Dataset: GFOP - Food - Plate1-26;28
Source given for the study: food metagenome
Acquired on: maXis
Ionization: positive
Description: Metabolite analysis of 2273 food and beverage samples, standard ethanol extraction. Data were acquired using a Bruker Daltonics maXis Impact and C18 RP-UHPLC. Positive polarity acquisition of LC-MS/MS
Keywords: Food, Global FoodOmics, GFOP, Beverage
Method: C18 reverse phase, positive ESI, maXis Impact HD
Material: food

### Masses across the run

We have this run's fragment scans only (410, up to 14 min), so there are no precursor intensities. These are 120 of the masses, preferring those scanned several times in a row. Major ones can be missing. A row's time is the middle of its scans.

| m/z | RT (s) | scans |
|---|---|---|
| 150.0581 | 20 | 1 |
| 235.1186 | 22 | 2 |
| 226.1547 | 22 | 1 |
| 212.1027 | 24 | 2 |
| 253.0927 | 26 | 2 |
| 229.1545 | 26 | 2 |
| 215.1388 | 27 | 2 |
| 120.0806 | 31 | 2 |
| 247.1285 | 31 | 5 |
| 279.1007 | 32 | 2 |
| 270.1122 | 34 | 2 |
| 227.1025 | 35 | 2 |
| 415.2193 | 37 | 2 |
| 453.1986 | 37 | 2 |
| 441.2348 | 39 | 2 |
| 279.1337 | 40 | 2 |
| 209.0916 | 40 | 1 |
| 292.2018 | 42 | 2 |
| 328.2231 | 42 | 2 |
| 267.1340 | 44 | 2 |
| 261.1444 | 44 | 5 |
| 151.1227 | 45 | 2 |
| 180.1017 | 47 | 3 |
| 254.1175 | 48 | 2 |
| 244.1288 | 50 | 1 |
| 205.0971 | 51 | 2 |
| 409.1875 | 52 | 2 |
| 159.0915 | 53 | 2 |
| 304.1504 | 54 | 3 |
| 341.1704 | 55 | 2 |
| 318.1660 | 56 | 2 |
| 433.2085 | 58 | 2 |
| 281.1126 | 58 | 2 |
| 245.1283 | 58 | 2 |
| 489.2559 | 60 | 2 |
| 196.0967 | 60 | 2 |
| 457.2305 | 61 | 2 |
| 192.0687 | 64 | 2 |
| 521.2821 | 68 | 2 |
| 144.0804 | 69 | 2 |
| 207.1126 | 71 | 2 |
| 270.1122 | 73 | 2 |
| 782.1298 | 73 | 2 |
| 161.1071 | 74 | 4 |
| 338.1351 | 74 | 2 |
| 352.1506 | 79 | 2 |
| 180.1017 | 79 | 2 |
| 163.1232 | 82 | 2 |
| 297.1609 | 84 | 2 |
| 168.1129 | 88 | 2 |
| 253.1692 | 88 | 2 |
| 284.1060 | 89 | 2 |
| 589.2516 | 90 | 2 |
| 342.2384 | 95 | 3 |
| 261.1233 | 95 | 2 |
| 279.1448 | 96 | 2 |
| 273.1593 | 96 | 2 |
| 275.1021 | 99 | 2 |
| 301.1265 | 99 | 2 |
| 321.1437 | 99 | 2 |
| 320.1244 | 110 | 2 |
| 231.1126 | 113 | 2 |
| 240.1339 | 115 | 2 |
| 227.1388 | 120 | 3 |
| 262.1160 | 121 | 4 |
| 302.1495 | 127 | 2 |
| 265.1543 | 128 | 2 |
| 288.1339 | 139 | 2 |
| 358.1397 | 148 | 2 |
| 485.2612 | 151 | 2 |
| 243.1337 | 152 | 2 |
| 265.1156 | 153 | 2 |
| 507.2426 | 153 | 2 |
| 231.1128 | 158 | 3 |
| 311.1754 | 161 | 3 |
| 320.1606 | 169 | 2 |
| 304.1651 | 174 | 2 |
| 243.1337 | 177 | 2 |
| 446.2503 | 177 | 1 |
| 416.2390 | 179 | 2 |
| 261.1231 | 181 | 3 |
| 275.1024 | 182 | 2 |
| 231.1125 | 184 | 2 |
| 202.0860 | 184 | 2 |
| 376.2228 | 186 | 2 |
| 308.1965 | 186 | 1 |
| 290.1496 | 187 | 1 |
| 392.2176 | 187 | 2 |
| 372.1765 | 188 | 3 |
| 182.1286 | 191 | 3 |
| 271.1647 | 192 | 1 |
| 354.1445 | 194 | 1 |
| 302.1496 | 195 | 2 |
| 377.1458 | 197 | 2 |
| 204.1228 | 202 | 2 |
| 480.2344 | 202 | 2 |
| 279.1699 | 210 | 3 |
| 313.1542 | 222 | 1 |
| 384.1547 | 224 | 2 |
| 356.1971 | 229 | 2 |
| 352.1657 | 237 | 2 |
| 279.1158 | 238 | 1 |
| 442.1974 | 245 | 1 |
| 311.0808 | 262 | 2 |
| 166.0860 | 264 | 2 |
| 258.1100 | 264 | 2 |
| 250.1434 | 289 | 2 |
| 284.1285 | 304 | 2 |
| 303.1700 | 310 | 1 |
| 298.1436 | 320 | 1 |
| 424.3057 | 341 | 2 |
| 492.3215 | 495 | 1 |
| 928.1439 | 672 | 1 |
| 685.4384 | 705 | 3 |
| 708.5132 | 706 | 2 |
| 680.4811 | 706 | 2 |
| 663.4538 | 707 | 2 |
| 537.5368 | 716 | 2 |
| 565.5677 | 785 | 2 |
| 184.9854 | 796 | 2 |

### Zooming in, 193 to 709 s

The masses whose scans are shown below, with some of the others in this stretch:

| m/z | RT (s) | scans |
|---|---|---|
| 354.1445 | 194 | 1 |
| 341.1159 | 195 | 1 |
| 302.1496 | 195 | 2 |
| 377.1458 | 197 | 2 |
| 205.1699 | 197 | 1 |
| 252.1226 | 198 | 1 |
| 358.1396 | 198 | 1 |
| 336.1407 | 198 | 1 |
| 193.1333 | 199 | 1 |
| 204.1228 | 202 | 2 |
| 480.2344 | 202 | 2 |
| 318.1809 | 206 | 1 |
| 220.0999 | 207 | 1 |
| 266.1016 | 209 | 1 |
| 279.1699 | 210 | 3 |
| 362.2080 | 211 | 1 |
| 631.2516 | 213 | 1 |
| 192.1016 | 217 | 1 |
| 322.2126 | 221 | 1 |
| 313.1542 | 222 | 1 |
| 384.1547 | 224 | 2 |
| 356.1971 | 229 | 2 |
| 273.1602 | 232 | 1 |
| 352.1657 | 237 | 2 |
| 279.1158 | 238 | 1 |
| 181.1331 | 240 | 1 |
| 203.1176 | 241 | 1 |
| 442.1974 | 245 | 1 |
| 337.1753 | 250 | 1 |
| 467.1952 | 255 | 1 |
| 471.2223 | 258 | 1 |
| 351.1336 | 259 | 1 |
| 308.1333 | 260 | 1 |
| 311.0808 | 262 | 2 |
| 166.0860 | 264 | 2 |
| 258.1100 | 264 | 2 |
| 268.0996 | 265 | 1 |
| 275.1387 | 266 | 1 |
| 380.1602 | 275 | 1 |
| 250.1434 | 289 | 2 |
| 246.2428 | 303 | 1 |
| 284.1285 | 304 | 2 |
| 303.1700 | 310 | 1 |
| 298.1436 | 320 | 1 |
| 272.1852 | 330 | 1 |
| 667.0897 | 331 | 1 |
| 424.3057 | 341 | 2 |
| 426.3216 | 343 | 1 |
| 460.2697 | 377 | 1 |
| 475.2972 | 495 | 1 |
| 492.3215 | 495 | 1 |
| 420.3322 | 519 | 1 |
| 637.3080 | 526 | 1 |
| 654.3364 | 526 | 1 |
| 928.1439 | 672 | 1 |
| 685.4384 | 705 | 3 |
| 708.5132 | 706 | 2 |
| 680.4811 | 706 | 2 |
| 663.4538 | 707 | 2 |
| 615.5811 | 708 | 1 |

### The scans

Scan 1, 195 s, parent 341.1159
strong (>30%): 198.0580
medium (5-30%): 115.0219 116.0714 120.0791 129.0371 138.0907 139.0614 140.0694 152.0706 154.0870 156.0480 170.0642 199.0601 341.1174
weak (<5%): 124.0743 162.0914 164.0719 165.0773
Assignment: Best ion formula, uncertain: C15H21N2O5S+. Confidence 0.55.
Fragment ions: 115.0219 C5H7OS+ | 116.0714 C5H10NO2+ | 129.0371 C6H9OS+ | 138.0907 C8H12NO+ | 152.0706 C8H10NO2+ | 154.0870 C8H12NO2+ | 156.0480 C7H10NOS+ | 162.0914 C10H12NO+ | 170.0642 C8H12NOS+ | 198.0580 C9H12NO2S+ | 341.1174 precursor

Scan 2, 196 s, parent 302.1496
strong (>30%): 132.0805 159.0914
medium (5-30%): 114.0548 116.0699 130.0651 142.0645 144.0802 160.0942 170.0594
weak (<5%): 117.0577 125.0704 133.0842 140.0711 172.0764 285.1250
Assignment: [M+H]+ of C16H19N3O3. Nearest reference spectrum trp-pro, O=C(O)C1CCCN1C(=O)C(N)Cc1c[nH]c2ccccc12; the fit is partial, so an isomer is as likely. Class: Carboxylic acids and derivatives.
Fragment ions: 132.0805 C9H10N+ | 144.0802 C10H10N+ | 159.0914 C10H11N2+ | 170.0594 C11H8NO+

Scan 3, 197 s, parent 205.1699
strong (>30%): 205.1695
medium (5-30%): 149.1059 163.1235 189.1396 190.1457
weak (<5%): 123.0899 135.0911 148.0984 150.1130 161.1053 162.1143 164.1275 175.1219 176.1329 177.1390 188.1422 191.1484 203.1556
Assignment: Best ion formula, uncertain: C13H21N2+. This spectrum alone may not be enough to confirm it. Confidence 0.78.
Fragment ions: 135.0911 C8H11N2+ | 163.1235 C10H15N2+ | 177.1390 C11H17N2+ | 190.1457 C12H18N2+• | 205.1695 precursor

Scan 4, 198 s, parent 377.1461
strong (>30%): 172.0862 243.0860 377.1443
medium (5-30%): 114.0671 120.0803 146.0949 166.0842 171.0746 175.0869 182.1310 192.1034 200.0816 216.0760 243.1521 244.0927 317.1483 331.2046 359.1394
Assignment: Likely Riboflavin, Cc1cc2nc3c(=O)[nH]c(=O)nc-3n(CC(O)C(O)C(O)CO)c2cc1C (C17H20N4O6, [M+H]+). Confidence 0.89. Class: Pteridines and derivatives.
Candidates for C17H20N4O6 [M+H]+, with the chance of each: Riboflavin, Cc1cc2nc3c(=O)[nH]c(=O)nc-3n(CC(O)C(O)C(O)CO)c2cc1C 89% | something else 11%
Fragment ions: 120.0803 C8H10N+ | 172.0862 C10H10N3+ | 175.0869 C10H11N2O+ | 200.0816 C11H10N3O+ | 216.0760 C11H10N3O2+ | 243.0860 C11H15O6+ | 244.0927 C9H14N3O5+ | 377.1443 precursor

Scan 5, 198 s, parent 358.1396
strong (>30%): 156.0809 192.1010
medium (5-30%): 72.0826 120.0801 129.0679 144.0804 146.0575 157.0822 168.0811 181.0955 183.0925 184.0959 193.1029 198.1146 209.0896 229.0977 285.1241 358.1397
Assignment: Losses from the precursor: C5H7NO3 to 229.0977. By mass alone: 156.0809 C11H10N+, 144.0804 C10H10N+.

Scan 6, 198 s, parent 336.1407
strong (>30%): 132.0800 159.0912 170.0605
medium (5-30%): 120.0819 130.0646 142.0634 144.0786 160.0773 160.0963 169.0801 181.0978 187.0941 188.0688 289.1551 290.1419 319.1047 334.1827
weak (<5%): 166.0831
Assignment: By mass alone: 159.0912 C10H11N2+, 130.0646 C9H8N+. Possible markers: 159.0912 (tryptophan immonium), 130.0646 (indole methylene).

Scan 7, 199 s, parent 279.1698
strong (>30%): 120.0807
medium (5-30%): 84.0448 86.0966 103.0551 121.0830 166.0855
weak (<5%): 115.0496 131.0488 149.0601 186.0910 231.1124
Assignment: Tentatively H-Phe-Leu-OH, CC(C)CC(NC(=O)C(N)Cc1ccccc1)C(=O)O or a related isomer (C15H22N2O3, [M+H]+). Confidence 0.54. Class: Carboxylic acids and derivatives.
Fragment ions: 84.0448 C4H6NO+ | 86.0966 C5H12N+ | 103.0551 C8H7+ | 120.0807 C8H10N+ | 166.0855 C9H12NO2+ | 186.0910 C12H12NO+

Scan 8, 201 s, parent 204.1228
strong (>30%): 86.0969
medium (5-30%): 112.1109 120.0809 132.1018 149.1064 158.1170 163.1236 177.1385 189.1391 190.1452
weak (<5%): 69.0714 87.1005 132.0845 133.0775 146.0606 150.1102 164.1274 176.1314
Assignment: Best ion formula, uncertain: C9H18NO4+. Another ion of the same compound would help confirm this. Confidence 0.90.
Fragment ions: 86.0969 C5H12N+ | 120.0809 C8H10N+ | 132.1018 C6H14NO2+ | 158.1170 C8H16NO2+

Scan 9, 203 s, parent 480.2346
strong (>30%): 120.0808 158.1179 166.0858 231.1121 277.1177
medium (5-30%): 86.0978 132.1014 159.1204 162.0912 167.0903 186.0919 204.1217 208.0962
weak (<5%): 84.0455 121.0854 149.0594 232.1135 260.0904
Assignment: Likely formula C23H33N3O8 ([M+H]+, ion C23H34N3O8+). Confidence 0.95.
Fragment ions: 120.0808 C8H10N+ | 132.1014 C6H14NO2+ | 149.0594 C9H9O2+ | 158.1179 C8H16NO2+ | 162.0912 C10H12NO+ | 166.0858 C9H12NO2+ | 186.0919 C12H12NO+ | 208.0962 C11H14NO3+ | 231.1121 C13H15N2O2+ | 277.1177 C14H17N2O4+

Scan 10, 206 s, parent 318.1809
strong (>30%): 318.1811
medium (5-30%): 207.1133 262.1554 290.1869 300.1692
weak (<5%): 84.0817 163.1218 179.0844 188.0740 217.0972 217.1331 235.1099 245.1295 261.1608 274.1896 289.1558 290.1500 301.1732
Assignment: Likely formula C17H23N3O3 ([M+H]+, ion C17H24N3O3+). Confidence 0.80.
Fragment ions: 84.0817 C5H10N+ | 207.1133 C11H15N2O2+ | 217.0972 C12H13N2O2+ | 217.1331 C13H17N2O+ | 235.1099 C15H13N3+• | 261.1608 C15H21N2O2+ | 262.1554 C14H20N3O2+ | 289.1558 C16H21N2O3+ | 290.1500 C15H20N3O3+ | 290.1869 C16H24N3O2+ | 318.1811 precursor

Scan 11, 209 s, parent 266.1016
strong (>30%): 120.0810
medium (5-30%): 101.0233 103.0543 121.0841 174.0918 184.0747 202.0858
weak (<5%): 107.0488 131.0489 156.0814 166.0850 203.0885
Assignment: [M+H]+ of C13H15NO5; best candidate, uncertain: N-succinyl-phenylalanine, O=C(O)CCC(=O)NC(Cc1ccccc1)C(=O)O. Confidence 0.70. Class: Carboxylic acids and derivatives.
Candidates for C13H15NO5 [M+H]+, with the chance of each: N-succinyl-phenylalanine, O=C(O)CCC(=O)NC(Cc1ccccc1)C(=O)O 70% | something else 30%
Fragment ions: 101.0233 C4H5O3+ | 103.0543 C8H7+ | 120.0810 C8H10N+ | 156.0814 C11H10N+ | 174.0918 C11H12NO+ | 184.0747 C12H10NO+ | 202.0858 C12H12NO2+

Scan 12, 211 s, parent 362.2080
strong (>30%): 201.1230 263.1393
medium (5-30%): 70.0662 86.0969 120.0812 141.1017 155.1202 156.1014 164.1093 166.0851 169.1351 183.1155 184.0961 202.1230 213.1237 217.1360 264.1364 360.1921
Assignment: Best ion formula, uncertain: C19H28N3O4+. Confidence 0.65.
Candidates for C19H27N3O4 [M+H]+, with the chance of each: Val-Pro-Phe, CC(C)C(N)C(=O)N1CCCC1C(=O)NC(Cc1ccccc1)C(=O)O 12% | something else 88%
Fragment ions: 86.0969 C5H12N+ | 120.0812 C8H10N+ | 141.1017 C7H13N2O+ | 156.1014 C8H14NO2+ | 184.0961 C9H14NO3+ | 201.1230 C9H17N2O3+ | 202.1230 C13H16NO+ | 213.1237 C10H17N2O3+ | 263.1393 C14H19N2O3+ | 264.1364 C15H20O4+•

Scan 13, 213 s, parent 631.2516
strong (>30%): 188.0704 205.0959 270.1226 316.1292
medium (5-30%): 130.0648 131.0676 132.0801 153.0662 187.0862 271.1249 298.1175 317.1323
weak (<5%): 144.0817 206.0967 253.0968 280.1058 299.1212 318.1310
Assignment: Best ion formula, uncertain: C32H35N6O8+. Confidence 0.83.
Fragment ions: 130.0648 C9H8N+ | 132.0801 C9H10N+ | 144.0817 C10H10N+ | 153.0662 C7H9N2O2+ | 187.0862 C11H11N2O+ | 188.0704 C11H10NO2+ | 205.0959 C9H11N5O+• | 253.0968 C15H13N2O2+ | 316.1292 C16H18N3O4+

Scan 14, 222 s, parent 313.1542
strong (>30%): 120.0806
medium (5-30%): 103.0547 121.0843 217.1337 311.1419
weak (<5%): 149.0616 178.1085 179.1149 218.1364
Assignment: Tentatively Phe-Phe, NC(Cc1ccccc1)C(=O)NC(Cc1ccccc1)C(=O)O or a related isomer (C18H20N2O3, [M+H]+). Confidence 0.57. Class: Carboxylic acids and derivatives.
Fragment ions: 103.0547 C8H7+ | 120.0806 C8H10N+ | 217.1337 C13H17N2O+

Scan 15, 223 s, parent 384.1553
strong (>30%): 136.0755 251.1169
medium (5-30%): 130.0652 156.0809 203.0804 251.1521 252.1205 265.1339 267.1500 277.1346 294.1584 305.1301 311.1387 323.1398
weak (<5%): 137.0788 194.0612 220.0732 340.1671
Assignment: Formula candidates: C20H22N3O5+ 0.64. The first would be C20H21N3O5 as [M+H]+. Assuming C20H22N3O5+: peaks explained: 323.1398 C19H19N2O3+, 311.1387 C18H19N2O3+, 277.1346 C18H17N2O+, 267.1500 C17H19N2O+, 265.1339 C17H17N2O+, 251.1169 C16H15N2O+, 156.0809 C11H10N+, 136.0755 C8H10NO+, 130.0652 C9H8N+.

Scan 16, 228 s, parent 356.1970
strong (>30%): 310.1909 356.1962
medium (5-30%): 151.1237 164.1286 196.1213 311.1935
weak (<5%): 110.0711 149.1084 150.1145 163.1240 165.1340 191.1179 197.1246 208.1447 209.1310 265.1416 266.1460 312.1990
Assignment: Best ion formula, uncertain: C20H26N3O3+. Confidence 0.61.
Fragment ions: 151.1237 C9H15N2+ | 164.1286 C7H18NO3+ | 191.1179 C11H15N2O+ | 196.1213 C10H16N2O2+• | 208.1447 C11H18N3O+ | 310.1909 C19H24N3O+ | 356.1962 precursor

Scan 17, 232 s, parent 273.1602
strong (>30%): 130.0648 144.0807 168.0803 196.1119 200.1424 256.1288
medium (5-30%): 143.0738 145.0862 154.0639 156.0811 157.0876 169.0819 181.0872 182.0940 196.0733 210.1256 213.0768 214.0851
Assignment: By mass alone: 156.0811 C11H10N+, 144.0807 C10H10N+, 130.0648 C9H8N+. Possible markers: 130.0648 (indole methylene). Formula candidates: C16H21N2O2+ 0.25.

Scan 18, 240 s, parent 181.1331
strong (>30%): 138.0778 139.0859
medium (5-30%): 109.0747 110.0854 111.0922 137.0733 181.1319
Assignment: Best ion formula, uncertain: C10H17N2O+. This spectrum alone may not be enough to confirm it. Confidence 0.76.
Fragment ions: 111.0922 C6H11N2+ | 138.0778 C7H10N2O+• | 139.0859 C7H11N2O+ | 181.1319 precursor

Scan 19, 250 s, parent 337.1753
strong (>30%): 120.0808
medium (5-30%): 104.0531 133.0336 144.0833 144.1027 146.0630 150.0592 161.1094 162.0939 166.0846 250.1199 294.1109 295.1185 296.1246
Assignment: Likely formula C17H24N2O5 ([M+H]+, ion C17H25N2O5+). Confidence 0.75. Class: Carboxylic acids and derivatives.
Fragment ions: 120.0808 C8H10N+ | 144.1027 C7H14NO2+ | 250.1199 C14H18O4+•

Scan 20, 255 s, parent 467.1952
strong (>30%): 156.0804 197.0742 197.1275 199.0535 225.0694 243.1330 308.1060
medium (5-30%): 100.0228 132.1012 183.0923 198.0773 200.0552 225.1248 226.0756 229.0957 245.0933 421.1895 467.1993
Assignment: Losses from the precursor: CH2O2 to 421.1895. By mass alone: 156.0804 C11H10N+.

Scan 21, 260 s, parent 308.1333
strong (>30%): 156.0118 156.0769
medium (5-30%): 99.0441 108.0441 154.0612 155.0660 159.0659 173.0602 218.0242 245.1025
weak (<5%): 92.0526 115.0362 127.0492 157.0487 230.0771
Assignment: Best ion formula, uncertain: C12H22NO8+. Another ion of the same compound would help confirm this.

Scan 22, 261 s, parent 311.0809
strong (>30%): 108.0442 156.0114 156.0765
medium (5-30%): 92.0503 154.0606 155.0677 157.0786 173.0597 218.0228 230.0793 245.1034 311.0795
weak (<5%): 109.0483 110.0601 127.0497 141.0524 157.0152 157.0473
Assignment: Likely Sulfadimethoxine, COc1cc(NS(=O)(=O)c2ccc(N)cc2)nc(OC)n1 (C12H14N4O4S, [M+H]+). Confidence 0.79. Class: Benzene and substituted derivatives.
Candidates for C12H14N4O4S [M+H]+, with the chance of each: Sulfadimethoxine, COc1cc(NS(=O)(=O)c2ccc(N)cc2)nc(OC)n1 79% | sulphamoprine, COc1cc(OC)nc(NS(=O)(=O)c2ccc(N)cc2)n1 9% | Sulfadoxine, COc1ncnc(NS(=O)(=O)c2ccc(N)cc2)c1OC 5% | something else 7%
Fragment ions: 92.0503 C6H6N+ (*c1ccc(N)cc1) | 108.0442 C6H6NO+ | 127.0497 C5H7N2O2+ | 154.0606 C6H8N3O2+ (*Nc1cc(OC)nc(OC)n1) | 156.0114 C6H6NO2S+ (*S(=O)(=O)c1ccc(N)cc1) | 156.0765 C6H10N3O2+ (*Nc1cc(OC)nc(OC)n1) | 218.0228 C6H8N3O4S+ (*S(=O)(=O)Nc1cc(OC)nc(OC)n1) | 245.1034 C12H13N4O2+ | 311.0795 precursor

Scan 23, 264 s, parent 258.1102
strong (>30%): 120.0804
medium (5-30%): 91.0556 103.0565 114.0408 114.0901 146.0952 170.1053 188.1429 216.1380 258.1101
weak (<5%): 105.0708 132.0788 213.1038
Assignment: Best ion formula, uncertain: C11H12N7O+. May be an in-source fragment. Confidence 0.85.

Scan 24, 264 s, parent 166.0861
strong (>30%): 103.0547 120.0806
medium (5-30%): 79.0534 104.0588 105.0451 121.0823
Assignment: Best structure, with high confidence: Phenylalanine, NC(Cc1ccccc1)C(=O)O (C9H11NO2, [M+H]+). Confidence 0.93. Class: Carboxylic acids and derivatives.
Candidates for C9H11NO2 [M+H]+, with the chance of each: Phenylalanine, NC(Cc1ccccc1)C(=O)O 93% | something else 7%
Fragment ions: 79.0534 C6H7+ (*c1ccccc1) | 103.0547 C8H7+ | 120.0806 C8H10N+ phenylalanine immonium

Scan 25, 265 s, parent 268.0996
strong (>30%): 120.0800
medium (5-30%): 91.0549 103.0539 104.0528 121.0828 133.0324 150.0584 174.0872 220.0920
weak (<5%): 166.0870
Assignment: Likely formula C13H17NO3S ([M+H]+, ion C13H18NO3S+). Confidence 0.96. Class: Carboxylic acids and derivatives.
Candidates for C13H17NO3S [M+H]+, with the chance of each: CC(CS)C(=O)NC(Cc1ccccc1)C(=O)O 21% | something else 79%
Fragment ions: 91.0549 C7H7+ | 103.0539 C8H7+ | 104.0528 C4H10NS+ | 120.0800 C8H10N+ | 133.0324 C5H9O2S+ | 150.0584 C5H12NO2S+ | 166.0870 C9H12NO2+

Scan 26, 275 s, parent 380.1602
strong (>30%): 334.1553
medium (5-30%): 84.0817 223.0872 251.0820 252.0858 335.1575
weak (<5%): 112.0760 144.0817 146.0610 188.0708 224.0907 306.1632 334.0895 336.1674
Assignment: Likely formula C21H21N3O4 ([M+H]+, ion C21H22N3O4+). Confidence 0.82.
Fragment ions: 84.0817 C5H10N+ | 112.0760 C6H10NO+ | 223.0872 C14H11N2O+ | 251.0820 C15H11N2O2+ | 334.1553 C20H20N3O2+

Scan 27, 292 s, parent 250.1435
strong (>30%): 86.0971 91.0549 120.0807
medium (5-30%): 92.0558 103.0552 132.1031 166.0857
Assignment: The ion is C14H20NO3+. Confidence 1.00. Class: Carboxylic acids and derivatives.
Fragment ions: 86.0971 C5H12N+ | 91.0549 C7H7+ | 103.0552 C8H7+ | 120.0807 C8H10N+ | 166.0857 C9H12NO2+

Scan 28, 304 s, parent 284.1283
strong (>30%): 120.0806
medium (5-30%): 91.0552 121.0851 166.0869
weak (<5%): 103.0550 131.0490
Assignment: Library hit: O=C(Cc1ccccc1)NC(Cc1ccccc1)C(=O)O; C17H17NO3; [M+H]+. (Carboxylic acids and derivatives).
Fragment ions: 103.0550 C8H7+ | 120.0806 C8H10N+ phenylalanine immonium | 131.0490 C9H7O+ | 166.0869 C9H12NO2+ (*NC(Cc1ccccc1)C(=O)O)

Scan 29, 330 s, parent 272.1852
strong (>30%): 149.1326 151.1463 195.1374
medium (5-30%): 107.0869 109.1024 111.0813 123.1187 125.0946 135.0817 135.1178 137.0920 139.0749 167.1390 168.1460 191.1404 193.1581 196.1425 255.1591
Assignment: Likely formula C14H22O4 ([M+NH4]+, ion C14H26NO4+). This scan alone may not settle the call. Confidence 0.75.
Fragment ions: 111.0813 C7H11O+ | 139.0749 C8H11O2+ | 149.1326 C11H17+ | 193.1581 C13H21O+ | 195.1374 C12H19O2+ | 255.1591 C14H23O4+

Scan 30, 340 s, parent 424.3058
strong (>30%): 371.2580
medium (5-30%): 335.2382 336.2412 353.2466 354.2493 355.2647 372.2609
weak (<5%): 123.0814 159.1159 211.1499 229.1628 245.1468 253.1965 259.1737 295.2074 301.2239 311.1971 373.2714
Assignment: Best ion formula, uncertain: C24H42NO5+. This scan alone may not settle the call. Confidence 0.87.
Fragment ions: 335.2382 C24H31O+ | 353.2466 C24H33O2+ | 371.2580 C24H35O3+

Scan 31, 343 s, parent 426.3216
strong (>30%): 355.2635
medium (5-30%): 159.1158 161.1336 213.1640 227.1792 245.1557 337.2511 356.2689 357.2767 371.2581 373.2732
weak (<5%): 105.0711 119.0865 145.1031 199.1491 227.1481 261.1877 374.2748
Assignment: Best ion formula, uncertain: C24H44NO5+. This scan alone may not settle the call. Confidence 0.85.
Fragment ions: 213.1640 C16H21+ | 227.1792 C17H23+ | 355.2635 C24H35O2+ | 373.2732 C24H37O3+

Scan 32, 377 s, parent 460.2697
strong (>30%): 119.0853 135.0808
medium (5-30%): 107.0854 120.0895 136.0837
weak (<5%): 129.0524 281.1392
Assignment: Best ion formula, uncertain: C26H38NO6+. This scan alone may not settle the call. Confidence 0.69.
Fragment ions: 107.0854 C8H11+ | 119.0853 C9H11+ | 135.0808 C9H11O+ | 281.1392 C15H21O5+

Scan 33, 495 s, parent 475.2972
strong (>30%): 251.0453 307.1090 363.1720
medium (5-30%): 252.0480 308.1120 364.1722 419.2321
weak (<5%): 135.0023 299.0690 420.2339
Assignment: [M+H]+ of C28H43O4P; best candidate, uncertain: bis(2,4-ditert-butylphenyl) hydrogen phosphate, CC(C)(C)c1ccc(OP(=O)(O)Oc2ccc(C(C)(C)C)cc2C(C)(C)C)c(C(C)(C)C)c1. Confidence 0.54. Class: Organic phosphoric acids and derivatives. This scan alone may not settle the call.
Candidates for C28H43O4P [M+H]+, with the chance of each: bis(2,4-ditert-butylphenyl) hydrogen phosphate, CC(C)(C)c1ccc(OP(=O)(O)Oc2ccc(C(C)(C)C)cc2C(C)(C)C)c(C(C)(C)C)c1 54% | something else 46%
Fragment ions: 307.1090 C16H20O4P+ | 363.1720 C20H28O4P+

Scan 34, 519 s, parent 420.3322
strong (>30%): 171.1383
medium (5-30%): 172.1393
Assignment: Likely Triethylene glycol bis(2-ethylhexanoate), CCCCC(CC)C(=O)OCCOCCOCCOC(=O)C(CC)CCCC (C22H42O6, [M+NH4]+). Confidence 0.77.
Candidates for C22H42O6 [M+NH4]+, with the chance of each: Triethylene glycol bis(2-ethylhexanoate), CCCCC(CC)C(=O)OCCOCCOCCOC(=O)C(CC)CCCC 77% | something else 23%
Fragment ions: 171.1383 C10H19O2+ (*CCOC(=O)C(CC)CCCC)

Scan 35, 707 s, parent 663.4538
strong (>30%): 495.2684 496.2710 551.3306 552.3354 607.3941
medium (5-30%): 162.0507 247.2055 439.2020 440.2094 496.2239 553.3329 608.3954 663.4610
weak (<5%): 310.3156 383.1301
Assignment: Level 2: Tris(2,4-di-tert-butylphenyl)phosphate | C42H63O4P | [M+H]+ | CC(C)(C)c1ccc(OP(=O)(Oc2ccc(C(C)(C)C)cc2C(C)(C)C)Oc2ccc(C(C)(C)C)cc2C(C)(C)C)c(C(C)(C)C)c1. Belongs to Organic acids and derivatives / Organic phosphoric acids and derivatives.
Fragment ions: 439.2020 C26H32O4P+ | 440.2094 C26H33O4P+• | 551.3306 C34H48O4P+ | 663.4610 precursor

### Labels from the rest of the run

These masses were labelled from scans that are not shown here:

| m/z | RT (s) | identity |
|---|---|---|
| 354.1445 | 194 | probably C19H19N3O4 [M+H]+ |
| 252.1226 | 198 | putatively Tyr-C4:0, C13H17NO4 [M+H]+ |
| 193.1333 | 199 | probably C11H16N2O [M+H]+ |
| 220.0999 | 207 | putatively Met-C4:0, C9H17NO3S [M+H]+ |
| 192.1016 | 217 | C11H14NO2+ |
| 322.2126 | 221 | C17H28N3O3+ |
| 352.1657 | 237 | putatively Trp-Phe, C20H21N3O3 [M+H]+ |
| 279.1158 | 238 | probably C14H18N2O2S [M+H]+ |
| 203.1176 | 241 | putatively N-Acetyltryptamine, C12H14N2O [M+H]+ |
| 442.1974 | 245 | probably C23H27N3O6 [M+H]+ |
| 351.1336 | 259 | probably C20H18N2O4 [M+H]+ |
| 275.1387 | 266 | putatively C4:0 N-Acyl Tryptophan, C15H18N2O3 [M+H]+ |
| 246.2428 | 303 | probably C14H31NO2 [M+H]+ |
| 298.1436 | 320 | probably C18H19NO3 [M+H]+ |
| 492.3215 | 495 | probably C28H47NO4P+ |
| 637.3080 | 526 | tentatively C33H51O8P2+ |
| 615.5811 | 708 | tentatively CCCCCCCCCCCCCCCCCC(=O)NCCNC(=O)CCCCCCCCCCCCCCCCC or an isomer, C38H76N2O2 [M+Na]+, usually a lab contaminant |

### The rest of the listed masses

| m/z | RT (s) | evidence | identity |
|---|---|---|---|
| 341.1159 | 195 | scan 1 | tentatively C15H21N2O5S+ |
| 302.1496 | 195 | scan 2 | tentatively trp-pro or an isomer, C16H19N3O3 [M+H]+ |
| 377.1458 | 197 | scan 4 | likely Riboflavin, C17H20N4O6 [M+H]+ |
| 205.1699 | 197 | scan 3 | tentatively C13H21N2+ |
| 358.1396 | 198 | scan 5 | not assigned |
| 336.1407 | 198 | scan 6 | not assigned |
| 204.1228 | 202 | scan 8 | tentatively C9H18NO4+ |
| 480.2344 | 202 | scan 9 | probably C23H33N3O8 [M+H]+ |
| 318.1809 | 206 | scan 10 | probably C17H23N3O3 [M+H]+ |
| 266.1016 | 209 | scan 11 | tentatively N-succinyl-phenylalanine, C13H15NO5 [M+H]+ |
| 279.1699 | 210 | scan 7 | tentatively H-Phe-Leu-OH or an isomer, C15H22N2O3 [M+H]+ |
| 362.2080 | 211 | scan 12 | tentatively C19H28N3O4+ |
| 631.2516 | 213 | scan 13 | tentatively C32H35N6O8+ |
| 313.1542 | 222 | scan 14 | tentatively Phe-Phe or an isomer, C18H20N2O3 [M+H]+ |
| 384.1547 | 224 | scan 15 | not assigned |
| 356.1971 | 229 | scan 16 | tentatively C20H26N3O3+ |
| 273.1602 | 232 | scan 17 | not assigned |
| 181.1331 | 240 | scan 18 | tentatively C10H17N2O+ |
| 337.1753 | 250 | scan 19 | probably C17H24N2O5 [M+H]+ |
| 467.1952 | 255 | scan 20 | not assigned |
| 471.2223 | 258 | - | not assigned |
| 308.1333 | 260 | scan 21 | tentatively C12H22NO8+ |
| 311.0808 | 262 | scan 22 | likely Sulfadimethoxine, C12H14N4O4S [M+H]+, often an added standard |
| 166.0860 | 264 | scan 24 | Phenylalanine, C9H11NO2 [M+H]+ |
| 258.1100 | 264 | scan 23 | tentatively C11H12N7O+ |
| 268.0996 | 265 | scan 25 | probably C13H17NO3S [M+H]+ |
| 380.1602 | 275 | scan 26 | probably C21H21N3O4 [M+H]+ |
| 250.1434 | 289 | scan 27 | C14H20NO3+ |
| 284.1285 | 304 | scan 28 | putatively O=C(Cc1ccccc1)NC(Cc1ccccc1)C(=O)O, C17H17NO3 [M+H]+ |
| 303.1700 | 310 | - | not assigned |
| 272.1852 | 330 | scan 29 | probably C14H22O4 [M+NH4]+ |
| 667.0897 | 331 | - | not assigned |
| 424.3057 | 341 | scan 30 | tentatively C24H42NO5+ |
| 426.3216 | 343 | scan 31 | tentatively C24H44NO5+ |
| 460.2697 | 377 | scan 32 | tentatively C26H38NO6+ |
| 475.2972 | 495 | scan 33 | tentatively bis(2,4-ditert-butylphenyl) hydrogen phosphate, C28H43O4P [M+H]+, usually a lab contaminant |
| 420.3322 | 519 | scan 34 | likely Triethylene glycol bis(2-ethylhexanoate), C22H42O6 [M+NH4]+, usually a lab contaminant |
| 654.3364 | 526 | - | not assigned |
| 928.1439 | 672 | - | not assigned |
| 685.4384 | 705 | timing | probably [M+Na]+ of the molecule that gives 663.4538 (putatively Tris(2,4-di-tert-butylphenyl)phosphate), usually a lab contaminant |
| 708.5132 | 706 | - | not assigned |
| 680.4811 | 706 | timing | probably [M+NH4]+ of the molecule that gives 663.4538 (putatively Tris(2,4-di-tert-butylphenyl)phosphate), usually a lab contaminant |
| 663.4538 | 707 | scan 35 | putatively Tris(2,4-di-tert-butylphenyl)phosphate, C42H63O4P [M+H]+, usually a lab contaminant |

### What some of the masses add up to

- At 707 s, 3 masses probably come from one molecule, putatively Tris(2,4-di-tert-butylphenyl)phosphate (C42H63O4P), usually a lab contaminant: 663.4538 [M+H]+, 685.4384 [M+Na]+ and 680.4811 [M+NH4]+.